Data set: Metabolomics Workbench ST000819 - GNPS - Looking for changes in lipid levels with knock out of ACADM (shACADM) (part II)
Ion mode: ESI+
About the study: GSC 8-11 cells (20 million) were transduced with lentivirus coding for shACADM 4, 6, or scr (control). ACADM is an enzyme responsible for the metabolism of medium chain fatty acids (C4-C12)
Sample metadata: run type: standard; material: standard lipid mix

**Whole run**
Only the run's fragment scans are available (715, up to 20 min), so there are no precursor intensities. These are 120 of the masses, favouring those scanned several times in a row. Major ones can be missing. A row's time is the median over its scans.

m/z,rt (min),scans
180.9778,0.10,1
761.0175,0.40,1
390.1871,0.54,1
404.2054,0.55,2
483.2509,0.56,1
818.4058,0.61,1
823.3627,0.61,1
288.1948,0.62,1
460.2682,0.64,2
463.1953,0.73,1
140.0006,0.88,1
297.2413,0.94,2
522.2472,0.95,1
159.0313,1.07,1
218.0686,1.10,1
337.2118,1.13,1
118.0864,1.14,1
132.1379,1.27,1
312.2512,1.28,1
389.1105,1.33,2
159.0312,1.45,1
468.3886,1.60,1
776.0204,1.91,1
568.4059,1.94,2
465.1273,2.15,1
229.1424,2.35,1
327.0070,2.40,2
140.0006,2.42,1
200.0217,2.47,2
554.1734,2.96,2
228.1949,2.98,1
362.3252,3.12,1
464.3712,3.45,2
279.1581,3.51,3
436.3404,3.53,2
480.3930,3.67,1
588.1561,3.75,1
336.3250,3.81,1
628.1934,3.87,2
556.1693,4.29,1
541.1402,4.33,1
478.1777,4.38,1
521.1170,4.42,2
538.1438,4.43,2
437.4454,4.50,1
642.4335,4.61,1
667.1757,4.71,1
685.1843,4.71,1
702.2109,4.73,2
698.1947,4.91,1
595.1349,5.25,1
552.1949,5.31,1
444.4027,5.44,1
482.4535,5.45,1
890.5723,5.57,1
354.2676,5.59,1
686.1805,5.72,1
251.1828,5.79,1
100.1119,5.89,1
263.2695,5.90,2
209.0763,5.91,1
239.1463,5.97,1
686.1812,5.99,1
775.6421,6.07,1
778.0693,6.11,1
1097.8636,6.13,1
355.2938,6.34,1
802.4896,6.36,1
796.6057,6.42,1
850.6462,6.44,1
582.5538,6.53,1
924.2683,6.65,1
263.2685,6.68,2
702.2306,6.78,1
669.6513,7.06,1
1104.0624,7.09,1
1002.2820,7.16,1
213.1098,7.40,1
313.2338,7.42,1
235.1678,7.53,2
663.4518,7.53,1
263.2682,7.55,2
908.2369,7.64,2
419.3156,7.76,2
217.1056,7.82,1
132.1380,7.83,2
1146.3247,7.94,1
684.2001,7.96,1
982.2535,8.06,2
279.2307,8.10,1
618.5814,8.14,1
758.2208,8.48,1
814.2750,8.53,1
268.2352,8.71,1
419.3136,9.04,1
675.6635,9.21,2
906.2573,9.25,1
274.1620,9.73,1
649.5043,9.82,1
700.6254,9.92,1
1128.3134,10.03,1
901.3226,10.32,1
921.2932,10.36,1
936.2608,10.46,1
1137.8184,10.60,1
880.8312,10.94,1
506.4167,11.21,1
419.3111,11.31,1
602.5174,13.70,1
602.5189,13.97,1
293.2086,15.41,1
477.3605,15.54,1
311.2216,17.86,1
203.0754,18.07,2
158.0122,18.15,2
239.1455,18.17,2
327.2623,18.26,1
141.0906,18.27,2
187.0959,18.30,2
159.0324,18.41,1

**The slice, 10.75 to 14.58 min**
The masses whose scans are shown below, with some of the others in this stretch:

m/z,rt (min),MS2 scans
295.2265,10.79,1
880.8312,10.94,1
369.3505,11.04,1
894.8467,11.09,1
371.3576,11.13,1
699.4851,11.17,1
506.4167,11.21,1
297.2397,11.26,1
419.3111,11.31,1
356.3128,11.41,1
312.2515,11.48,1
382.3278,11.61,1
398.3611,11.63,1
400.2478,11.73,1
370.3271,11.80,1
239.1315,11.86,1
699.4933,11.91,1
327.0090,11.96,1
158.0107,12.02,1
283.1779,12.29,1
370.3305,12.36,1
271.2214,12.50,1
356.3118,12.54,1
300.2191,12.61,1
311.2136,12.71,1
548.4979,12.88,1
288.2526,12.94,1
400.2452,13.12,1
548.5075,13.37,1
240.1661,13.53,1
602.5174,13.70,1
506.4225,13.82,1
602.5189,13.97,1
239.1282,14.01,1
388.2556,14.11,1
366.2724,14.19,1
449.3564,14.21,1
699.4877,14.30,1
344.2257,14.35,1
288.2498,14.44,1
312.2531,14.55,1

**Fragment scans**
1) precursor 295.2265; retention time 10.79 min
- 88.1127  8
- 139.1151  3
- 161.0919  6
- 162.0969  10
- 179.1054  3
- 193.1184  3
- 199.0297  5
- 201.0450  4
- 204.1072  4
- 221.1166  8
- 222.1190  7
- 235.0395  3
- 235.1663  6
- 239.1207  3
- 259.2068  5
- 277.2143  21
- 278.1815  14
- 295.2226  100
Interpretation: Mass differences fit H2O to 277.2143, 2 H2O to 259.2068. Fragments with one fitting formula: 88.1127 C5H14N+. No formula scored well. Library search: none.

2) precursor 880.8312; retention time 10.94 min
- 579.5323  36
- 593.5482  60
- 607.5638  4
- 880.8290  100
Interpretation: Ion C55H110NO6+, likely [M+NH4]+ of C55H106O6; structure open. Estimated probability 1.00. Likely class: Glycerolipids.
Peak assignments:
  m/z 579.5323 C37H71O4+
  m/z 593.5482 C38H73O4+
  m/z 607.5638 C39H75O4+
  m/z 880.8290 C55H110NO6+ precursor

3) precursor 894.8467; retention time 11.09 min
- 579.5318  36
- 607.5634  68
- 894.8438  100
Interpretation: Ion C56H112NO6+, likely [M+NH4]+ of C56H108O6; structure open. Estimated probability 0.99. Likely class: Glycerolipids.
Peak assignments:
  m/z 579.5318 C37H71O4+
  m/z 607.5634 C39H75O4+
  m/z 894.8438 C56H112NO6+ precursor

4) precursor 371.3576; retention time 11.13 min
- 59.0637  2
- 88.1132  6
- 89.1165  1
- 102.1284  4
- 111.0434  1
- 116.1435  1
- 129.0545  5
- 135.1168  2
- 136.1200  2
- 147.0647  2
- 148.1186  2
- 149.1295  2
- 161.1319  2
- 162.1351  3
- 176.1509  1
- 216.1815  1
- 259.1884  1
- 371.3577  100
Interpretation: Fragments with one fitting formula: 161.1319 C12H17+, 135.1168 C10H15+, 116.1435 C7H18N+, 102.1284 C6H16N+. No formula scored well. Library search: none.

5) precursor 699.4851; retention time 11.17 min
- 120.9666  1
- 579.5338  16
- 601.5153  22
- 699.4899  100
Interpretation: Ion C37H73NaO8P+, likely [M+Na]+ of C37H73O8P; structure open. Estimated probability 0.99. Likely class: Glycerophospholipids.
Peak assignments:
  m/z 579.5338 C35H72NaO4+
  m/z 601.5153 C37H70NaO4+ (H3PO4 lost)
  m/z 699.4899 C37H73NaO8P+ precursor

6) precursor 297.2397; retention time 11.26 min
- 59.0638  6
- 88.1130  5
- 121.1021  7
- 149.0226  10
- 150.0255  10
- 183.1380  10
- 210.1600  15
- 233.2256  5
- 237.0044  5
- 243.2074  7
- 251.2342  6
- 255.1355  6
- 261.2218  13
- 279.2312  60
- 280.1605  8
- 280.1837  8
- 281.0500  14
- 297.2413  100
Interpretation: Tentative composition C18H33O3+. Estimated probability 0.87.
Peak assignments:
  m/z 121.1021 C9H13+
  m/z 183.1380 C11H19O2+
  m/z 233.2256 C17H29+ (CH2O2 + H2O lost)
  m/z 251.2342 C17H31O+ (CH2O2 lost)
  m/z 261.2218 C18H29O+ (2 H2O lost)
  m/z 279.2312 C18H31O2+ (H2O lost)
  m/z 297.2413 C18H33O3+ precursor

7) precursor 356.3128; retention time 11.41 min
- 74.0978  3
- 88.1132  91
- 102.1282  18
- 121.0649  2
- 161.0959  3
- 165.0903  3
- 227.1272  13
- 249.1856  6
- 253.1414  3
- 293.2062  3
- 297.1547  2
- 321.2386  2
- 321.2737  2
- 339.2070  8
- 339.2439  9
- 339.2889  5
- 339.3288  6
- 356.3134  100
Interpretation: Candidate ion formulas, none certain: C21H42NO3+ 0.55. The first would be C21H41NO3 as [M+H]+. Under C21H42NO3+: peaks explained: 339.2889 C21H39O3+, 102.1282 C6H16N+, 88.1132 C5H14N+. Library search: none.

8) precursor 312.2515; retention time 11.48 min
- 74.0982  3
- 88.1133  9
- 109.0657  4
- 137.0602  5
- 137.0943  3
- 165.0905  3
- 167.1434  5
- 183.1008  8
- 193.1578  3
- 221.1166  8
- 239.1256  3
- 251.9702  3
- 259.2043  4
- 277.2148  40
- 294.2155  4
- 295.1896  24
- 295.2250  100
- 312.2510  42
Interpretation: Ion C18H34NO3+, likely [M+NH4]+ of C18H30O3; structure open. Estimated probability 0.70.
Chance of each structure for C18H30O3 [M+NH4]+:
  6-(5-octylfuran-2-yl)hexanoic acid, CCCCCCCCc1ccc(CCCCCC(=O)O)o1, p=0.18
  8-(5-hexylfuran-2-yl)octanoic acid, CCCCCCc1ccc(CCCCCCCC(=O)O)o1, p=0.03
  not listed, p=0.79
Peak assignments:
  m/z 137.0602 C8H9O2+
  m/z 167.1434 C11H19O+
  m/z 183.1008 C10H15O3+
  m/z 259.2043 C18H27O+ (2 H2O + NH3 lost)
  m/z 277.2148 C18H29O2+ (H2O + NH3 lost)
  m/z 295.2250 C18H31O3+ (NH3 lost)
  m/z 312.2510 C18H34NO3+ precursor

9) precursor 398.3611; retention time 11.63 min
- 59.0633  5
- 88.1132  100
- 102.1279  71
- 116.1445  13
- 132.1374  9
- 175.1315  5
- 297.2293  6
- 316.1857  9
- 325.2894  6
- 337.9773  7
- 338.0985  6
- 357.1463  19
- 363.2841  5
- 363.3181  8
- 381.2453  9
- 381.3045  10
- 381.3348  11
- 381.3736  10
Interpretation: Mass differences fit NH3 to 381.3348. Candidate ion formulas, none certain: C24H48NO3+ 0.77. The first would be C24H47NO3 as [M+H]+. Under C24H48NO3+: assigned product ions: 381.3348 C24H45O3+, 175.1315 C9H19O3+, 132.1374 C7H18NO+, 102.1279 C6H16N+, 88.1132 C5H14N+. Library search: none.

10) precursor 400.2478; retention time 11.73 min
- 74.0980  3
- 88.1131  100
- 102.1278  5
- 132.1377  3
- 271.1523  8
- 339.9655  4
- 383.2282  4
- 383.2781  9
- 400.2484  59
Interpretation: Candidate ion formulas, none certain: C24H34NO4+ 0.58. The first would be C24H33NO4 as [M+H]+. Under C24H34NO4+: fragments: 102.1278 C6H16N+, 88.1131 C5H14N+. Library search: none.

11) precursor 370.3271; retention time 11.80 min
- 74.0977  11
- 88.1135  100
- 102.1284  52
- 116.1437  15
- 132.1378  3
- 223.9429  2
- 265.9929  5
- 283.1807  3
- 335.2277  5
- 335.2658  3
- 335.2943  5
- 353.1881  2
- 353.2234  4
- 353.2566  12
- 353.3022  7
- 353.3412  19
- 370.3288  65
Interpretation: Composition C22H44NO3+; not identified further.

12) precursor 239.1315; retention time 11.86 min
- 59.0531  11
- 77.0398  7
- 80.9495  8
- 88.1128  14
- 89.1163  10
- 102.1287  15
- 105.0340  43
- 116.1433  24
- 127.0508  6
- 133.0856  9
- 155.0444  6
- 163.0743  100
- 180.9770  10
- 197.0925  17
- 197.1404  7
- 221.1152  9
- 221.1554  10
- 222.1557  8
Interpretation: No formula scored well. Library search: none.

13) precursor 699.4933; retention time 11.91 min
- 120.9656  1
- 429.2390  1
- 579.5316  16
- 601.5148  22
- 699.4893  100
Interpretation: Ion C37H73NaO8P+, likely [M+Na]+ of C37H73O8P; structure open. Estimated probability 0.80. Likely class: Glycerophospholipids.
Peak assignments:
  m/z 579.5316 C35H72NaO4+
  m/z 601.5148 C37H70NaO4+ (H3PO4 lost)
  m/z 699.4893 C37H73NaO8P+ precursor

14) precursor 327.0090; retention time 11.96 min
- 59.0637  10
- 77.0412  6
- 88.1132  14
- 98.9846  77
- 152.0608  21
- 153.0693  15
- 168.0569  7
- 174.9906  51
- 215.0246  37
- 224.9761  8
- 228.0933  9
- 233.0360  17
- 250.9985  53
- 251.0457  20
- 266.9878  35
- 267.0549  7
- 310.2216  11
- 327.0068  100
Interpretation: Ion C9H19Cl3O4P+, likely [M+H]+ of C9H18Cl3O4P; structure open.

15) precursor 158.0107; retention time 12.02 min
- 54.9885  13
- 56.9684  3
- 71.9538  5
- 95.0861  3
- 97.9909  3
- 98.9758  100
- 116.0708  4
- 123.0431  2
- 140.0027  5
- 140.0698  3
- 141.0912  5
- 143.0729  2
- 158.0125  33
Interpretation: Likely inorganic or metal-containing ion. Estimated probability 0.80.

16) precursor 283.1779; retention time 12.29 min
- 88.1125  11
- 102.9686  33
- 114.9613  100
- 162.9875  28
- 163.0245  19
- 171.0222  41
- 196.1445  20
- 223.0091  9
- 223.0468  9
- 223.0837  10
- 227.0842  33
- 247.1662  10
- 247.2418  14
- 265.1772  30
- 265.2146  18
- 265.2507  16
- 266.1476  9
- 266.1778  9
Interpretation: Fragments with one fitting formula: 88.1125 C5H14N+. No formula scored well. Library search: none.

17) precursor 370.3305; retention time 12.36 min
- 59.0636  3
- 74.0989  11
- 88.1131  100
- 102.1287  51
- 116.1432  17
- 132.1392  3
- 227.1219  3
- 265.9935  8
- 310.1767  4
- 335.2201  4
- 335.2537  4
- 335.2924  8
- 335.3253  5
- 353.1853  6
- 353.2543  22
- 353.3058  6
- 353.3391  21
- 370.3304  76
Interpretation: Composition C22H44NO3+; not identified further. Estimated probability 0.99.
Peak assignments:
  m/z 335.2924 C22H39O2+ (H2O + NH3 lost)
  m/z 353.3058 C22H41O3+ (NH3 lost)
  m/z 370.3304 C22H44NO3+ precursor

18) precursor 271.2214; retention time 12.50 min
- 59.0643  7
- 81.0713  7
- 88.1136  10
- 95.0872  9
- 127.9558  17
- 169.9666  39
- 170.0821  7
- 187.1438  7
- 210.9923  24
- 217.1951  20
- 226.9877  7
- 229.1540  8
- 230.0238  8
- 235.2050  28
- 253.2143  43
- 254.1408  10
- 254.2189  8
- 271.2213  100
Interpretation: No formula scored well. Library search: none.

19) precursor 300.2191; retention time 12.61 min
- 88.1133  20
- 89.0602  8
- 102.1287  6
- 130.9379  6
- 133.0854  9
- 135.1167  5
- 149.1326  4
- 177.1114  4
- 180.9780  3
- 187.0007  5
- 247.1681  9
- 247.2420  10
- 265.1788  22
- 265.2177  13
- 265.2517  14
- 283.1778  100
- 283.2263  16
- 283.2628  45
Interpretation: Fragments with one fitting formula: 102.1287 C6H16N+, 89.0602 C4H9O2+. No formula scored well. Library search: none.

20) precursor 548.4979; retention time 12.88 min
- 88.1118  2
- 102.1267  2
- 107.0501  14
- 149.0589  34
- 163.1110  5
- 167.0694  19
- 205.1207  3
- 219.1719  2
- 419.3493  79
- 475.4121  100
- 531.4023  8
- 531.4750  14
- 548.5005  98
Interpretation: [M+NH4]+ of C35H62O3; probably Irganox 1076, CCCCCCCCCCCCCCCCCCOC(=O)CCc1cc(C(C)(C)C)c(O)c(C(C)(C)C)c1 or a near isomer. Estimated probability 0.87. Likely class: Fatty Acyls.
Chance of each structure for C35H62O3 [M+NH4]+:
  Irganox 1076, CCCCCCCCCCCCCCCCCCOC(=O)CCc1cc(C(C)(C)C)c(O)c(C(C)(C)C)c1, p=0.39
  octadecyl 3-(2,3-ditert-butyl-4-hydroxyphenyl)propanoate, CCCCCCCCCCCCCCCCCCOC(=O)CCc1ccc(O)c(C(C)(C)C)c1C(C)(C)C, p=0.03
  not listed, p=0.58
Peak assignments:
  m/z 107.0501 C7H7O+
  m/z 149.0589 C9H9O2+
  m/z 163.1110 C11H15O+
  m/z 167.0694 C9H11O3+
  m/z 419.3493 C27H47O3+
  m/z 475.4121 C31H55O3+ (C4H11N lost)
  m/z 531.4750 C35H63O3+ (NH3 lost)
  m/z 548.5005 C35H66NO3+ precursor

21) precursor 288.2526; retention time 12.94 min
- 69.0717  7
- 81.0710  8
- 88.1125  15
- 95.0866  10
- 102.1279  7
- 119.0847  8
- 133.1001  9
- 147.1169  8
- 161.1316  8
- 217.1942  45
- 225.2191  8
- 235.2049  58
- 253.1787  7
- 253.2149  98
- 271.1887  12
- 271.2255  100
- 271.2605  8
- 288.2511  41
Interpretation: Composition C16H34NO3+; not identified further. Estimated probability 1.00.
Peak assignments:
  m/z 95.0866 C7H11+
  m/z 119.0847 C9H11+
  m/z 133.1001 C10H13+
  m/z 147.1169 C11H15+
  m/z 217.1942 C16H25+
  m/z 225.2191 C15H29O+ (CH5NO2 lost)
  m/z 235.2049 C16H27O+ (2 H2O + NH3 lost)
  m/z 253.2149 C16H29O2+ (H2O + NH3 lost)
  m/z 271.2255 C16H31O3+ (NH3 lost)
  m/z 288.2511 C16H34NO3+ precursor

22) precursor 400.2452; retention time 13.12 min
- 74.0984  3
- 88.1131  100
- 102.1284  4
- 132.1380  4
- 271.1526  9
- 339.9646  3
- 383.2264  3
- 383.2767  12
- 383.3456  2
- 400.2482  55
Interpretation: Fragments with one fitting formula: 88.1131 C5H14N+. Candidate ion formulas, none certain: C17H39NO7P+ 0.24. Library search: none.

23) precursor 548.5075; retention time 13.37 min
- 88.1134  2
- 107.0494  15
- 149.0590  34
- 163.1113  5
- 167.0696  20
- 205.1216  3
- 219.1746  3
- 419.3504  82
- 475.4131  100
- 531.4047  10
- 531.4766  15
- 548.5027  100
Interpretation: [M+NH4]+ of C35H62O3; probably Irganox 1076, CCCCCCCCCCCCCCCCCCOC(=O)CCc1cc(C(C)(C)C)c(O)c(C(C)(C)C)c1 or a near isomer. Estimated probability 0.90. Likely class: Fatty Acyls.
Chance of each structure for C35H62O3 [M+NH4]+:
  Irganox 1076, CCCCCCCCCCCCCCCCCCOC(=O)CCc1cc(C(C)(C)C)c(O)c(C(C)(C)C)c1, p=0.41
  not listed, p=0.59
Peak assignments:
  m/z 107.0494 C7H7O+
  m/z 149.0590 C9H9O2+
  m/z 163.1113 C11H15O+
  m/z 167.0696 C9H11O3+
  m/z 419.3504 C27H47O3+
  m/z 475.4131 C31H55O3+ (C4H11N lost)
  m/z 531.4766 C35H63O3+ (NH3 lost)
  m/z 548.5027 C35H66NO3+ precursor

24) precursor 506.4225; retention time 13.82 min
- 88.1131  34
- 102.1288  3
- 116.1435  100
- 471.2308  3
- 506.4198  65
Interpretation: Fragments with one fitting formula: 116.1435 C7H18N+, 88.1131 C5H14N+. Candidate ion formulas, none certain: C31H56NO4+ 0.22. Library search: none.

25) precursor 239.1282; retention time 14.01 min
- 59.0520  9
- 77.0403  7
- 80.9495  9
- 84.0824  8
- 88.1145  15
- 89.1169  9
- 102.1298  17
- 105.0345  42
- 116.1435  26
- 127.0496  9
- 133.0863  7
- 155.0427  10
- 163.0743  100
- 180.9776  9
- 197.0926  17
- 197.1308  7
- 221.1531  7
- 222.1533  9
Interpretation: Ion C13H19O4+, likely [M+H]+ of C13H18O4; structure open. Estimated probability 0.82.
Chance of each structure for C13H18O4 [M+H]+:
  1-(2-hydroxypropoxy)propan-2-yl benzoate, CC(O)COCC(C)OC(=O)c1ccccc1, p=0.14
  1-(1-hydroxypropan-2-yloxy)propan-2-yl benzoate, CC(CO)OCC(C)OC(=O)c1ccccc1, p=0.06
  not listed, p=0.80
Peak assignments:
  m/z 105.0345 C7H5O+
  m/z 133.0863 C6H13O3+
  m/z 163.0743 C10H11O2+ (C3H8O2 lost)

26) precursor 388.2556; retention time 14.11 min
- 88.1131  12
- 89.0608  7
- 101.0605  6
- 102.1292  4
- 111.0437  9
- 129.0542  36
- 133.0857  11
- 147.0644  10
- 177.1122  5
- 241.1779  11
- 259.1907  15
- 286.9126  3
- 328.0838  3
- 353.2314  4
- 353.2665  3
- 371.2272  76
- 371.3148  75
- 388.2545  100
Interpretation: [M+NH4]+ of C16H34O9; probably Octaethylene glycol, OCCOCCOCCOCCOCCOCCOCCOCCO or a near isomer. Estimated probability 0.73.
Chance of each structure for C16H34O9 [M+NH4]+:
  Octaethylene glycol, OCCOCCOCCOCCOCCOCCOCCOCCO, p=0.37
  not listed, p=0.63
Peak assignments:
  m/z 89.0608 C4H9O2+
  m/z 101.0605 C5H9O2+
  m/z 111.0437 C6H7O2+
  m/z 129.0542 C6H9O3+
  m/z 133.0857 C6H13O3+
  m/z 147.0644 C6H11O4+
  m/z 177.1122 C8H17O4+
  m/z 241.1779 C14H25O3+
  m/z 259.1907 C14H27O4+
  m/z 371.2272 C16H35O9+ (NH3 lost)
  m/z 388.2545 C16H38NO9+ precursor

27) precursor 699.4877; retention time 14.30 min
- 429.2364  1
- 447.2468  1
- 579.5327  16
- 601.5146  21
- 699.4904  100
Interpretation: Ion C37H73NaO8P+, likely [M+Na]+ of C37H73O8P; structure open. Estimated probability 0.80. Likely class: Glycerophospholipids.
Peak assignments:
  m/z 579.5327 C35H72NaO4+
  m/z 601.5146 C37H70NaO4+ (H3PO4 lost)
  m/z 699.4904 C37H73NaO8P+ precursor

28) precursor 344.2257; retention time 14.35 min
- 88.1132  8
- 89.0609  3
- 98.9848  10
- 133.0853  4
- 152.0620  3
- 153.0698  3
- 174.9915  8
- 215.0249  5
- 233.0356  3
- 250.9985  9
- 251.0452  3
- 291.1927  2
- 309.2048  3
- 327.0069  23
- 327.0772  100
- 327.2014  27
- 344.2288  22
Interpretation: Tentative composition C14H34NO8+. This spectrum alone may not be enough to confirm it. Some main peaks are unassigned, so the spectrum may be mixed.

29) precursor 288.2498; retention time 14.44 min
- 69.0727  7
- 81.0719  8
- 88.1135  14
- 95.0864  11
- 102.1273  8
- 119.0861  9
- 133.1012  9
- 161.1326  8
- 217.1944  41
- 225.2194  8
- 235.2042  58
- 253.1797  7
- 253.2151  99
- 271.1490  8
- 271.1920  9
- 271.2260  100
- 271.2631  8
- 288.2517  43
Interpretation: Ion C16H34NO3+, likely [M+NH4]+ of C16H30O3; structure open. Estimated probability 0.97.
Peak assignments:
  m/z 95.0864 C7H11+
  m/z 119.0861 C9H11+
  m/z 133.1012 C10H13+
  m/z 217.1944 C16H25+
  m/z 225.2194 C15H29O+ (CH5NO2 lost)
  m/z 235.2042 C16H27O+ (2 H2O + NH3 lost)
  m/z 253.2151 C16H29O2+ (H2O + NH3 lost)
  m/z 271.2260 C16H31O3+ (NH3 lost)
  m/z 288.2517 C16H34NO3+ precursor

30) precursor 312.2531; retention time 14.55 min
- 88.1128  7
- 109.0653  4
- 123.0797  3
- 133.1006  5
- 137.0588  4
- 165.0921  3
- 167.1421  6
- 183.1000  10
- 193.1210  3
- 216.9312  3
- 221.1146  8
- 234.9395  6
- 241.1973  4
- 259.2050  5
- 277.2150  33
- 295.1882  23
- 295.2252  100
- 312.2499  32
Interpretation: Composition C18H34NO3+; not identified further. Estimated probability 1.00.
Chance of each structure for C18H30O3 [M+NH4]+:
  6-(5-octylfuran-2-yl)hexanoic acid, CCCCCCCCc1ccc(CCCCCC(=O)O)o1, p=0.18
  8-(5-hexylfuran-2-yl)octanoic acid, CCCCCCc1ccc(CCCCCCCC(=O)O)o1, p=0.03
  not listed, p=0.79
Peak assignments:
  m/z 133.1006 C10H13+
  m/z 137.0588 C8H9O2+
  m/z 167.1421 C11H19O+
  m/z 183.1000 C10H15O3+
  m/z 259.2050 C18H27O+ (2 H2O + NH3 lost)
  m/z 277.2150 C18H29O2+ (H2O + NH3 lost)
  m/z 295.2252 C18H31O3+ (NH3 lost)
  m/z 312.2499 C18H34NO3+ precursor

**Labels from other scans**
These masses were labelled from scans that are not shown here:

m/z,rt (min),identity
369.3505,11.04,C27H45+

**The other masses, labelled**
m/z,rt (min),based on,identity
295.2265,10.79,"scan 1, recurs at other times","unknown (perhaps background, or a peak's tail)"
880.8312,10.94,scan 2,probably C55H106O6 [M+NH4]+
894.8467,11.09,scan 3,probably C56H108O6 [M+NH4]+
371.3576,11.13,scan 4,unknown
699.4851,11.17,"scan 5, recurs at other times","probably C37H73O8P [M+Na]+ (perhaps background, or a peak's tail)"
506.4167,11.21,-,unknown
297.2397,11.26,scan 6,tentatively C18H33O3+
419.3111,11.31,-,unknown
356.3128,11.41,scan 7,unknown
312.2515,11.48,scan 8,probably C18H30O3 [M+NH4]+
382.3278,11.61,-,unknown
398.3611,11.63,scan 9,unknown
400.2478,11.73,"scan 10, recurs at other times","unknown (perhaps background, or a peak's tail)"
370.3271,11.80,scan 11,probably C22H44NO3+
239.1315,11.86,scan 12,unknown
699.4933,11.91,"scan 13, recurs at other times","probably C37H73O8P [M+Na]+ (perhaps background, or a peak's tail)"
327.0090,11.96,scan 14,probably C9H18Cl3O4P [M+H]+
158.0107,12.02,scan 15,probably an inorganic or metal-containing ion
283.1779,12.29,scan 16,unknown
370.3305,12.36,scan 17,C22H44NO3+
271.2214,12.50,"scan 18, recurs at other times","unknown (perhaps background, or a peak's tail)"
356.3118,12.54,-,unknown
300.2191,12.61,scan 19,unknown
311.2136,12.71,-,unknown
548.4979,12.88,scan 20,"likely Irganox 1076 or an isomer, C35H62O3 [M+NH4]+, usually a lab contaminant"
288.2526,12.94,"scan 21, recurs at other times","C16H34NO3+ (perhaps background, or a peak's tail)"
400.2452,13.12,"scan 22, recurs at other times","unknown (perhaps background, or a peak's tail)"
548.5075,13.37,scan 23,"likely Irganox 1076 or an isomer, C35H62O3 [M+NH4]+, usually a lab contaminant"
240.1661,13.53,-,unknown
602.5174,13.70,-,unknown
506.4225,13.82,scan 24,unknown
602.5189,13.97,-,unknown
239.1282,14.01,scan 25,probably C13H18O4 [M+H]+
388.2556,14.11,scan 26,"likely Octaethylene glycol or an isomer, C16H34O9 [M+NH4]+, usually a lab contaminant"
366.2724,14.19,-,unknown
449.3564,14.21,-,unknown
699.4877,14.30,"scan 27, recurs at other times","probably C37H73O8P [M+Na]+ (perhaps background, or a peak's tail)"
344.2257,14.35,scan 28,tentatively C14H34NO8+ (the spectrum may be mixed)
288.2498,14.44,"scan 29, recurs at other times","probably C16H30O3 [M+NH4]+ (perhaps background, or a peak's tail)"
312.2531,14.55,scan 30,C18H34NO3+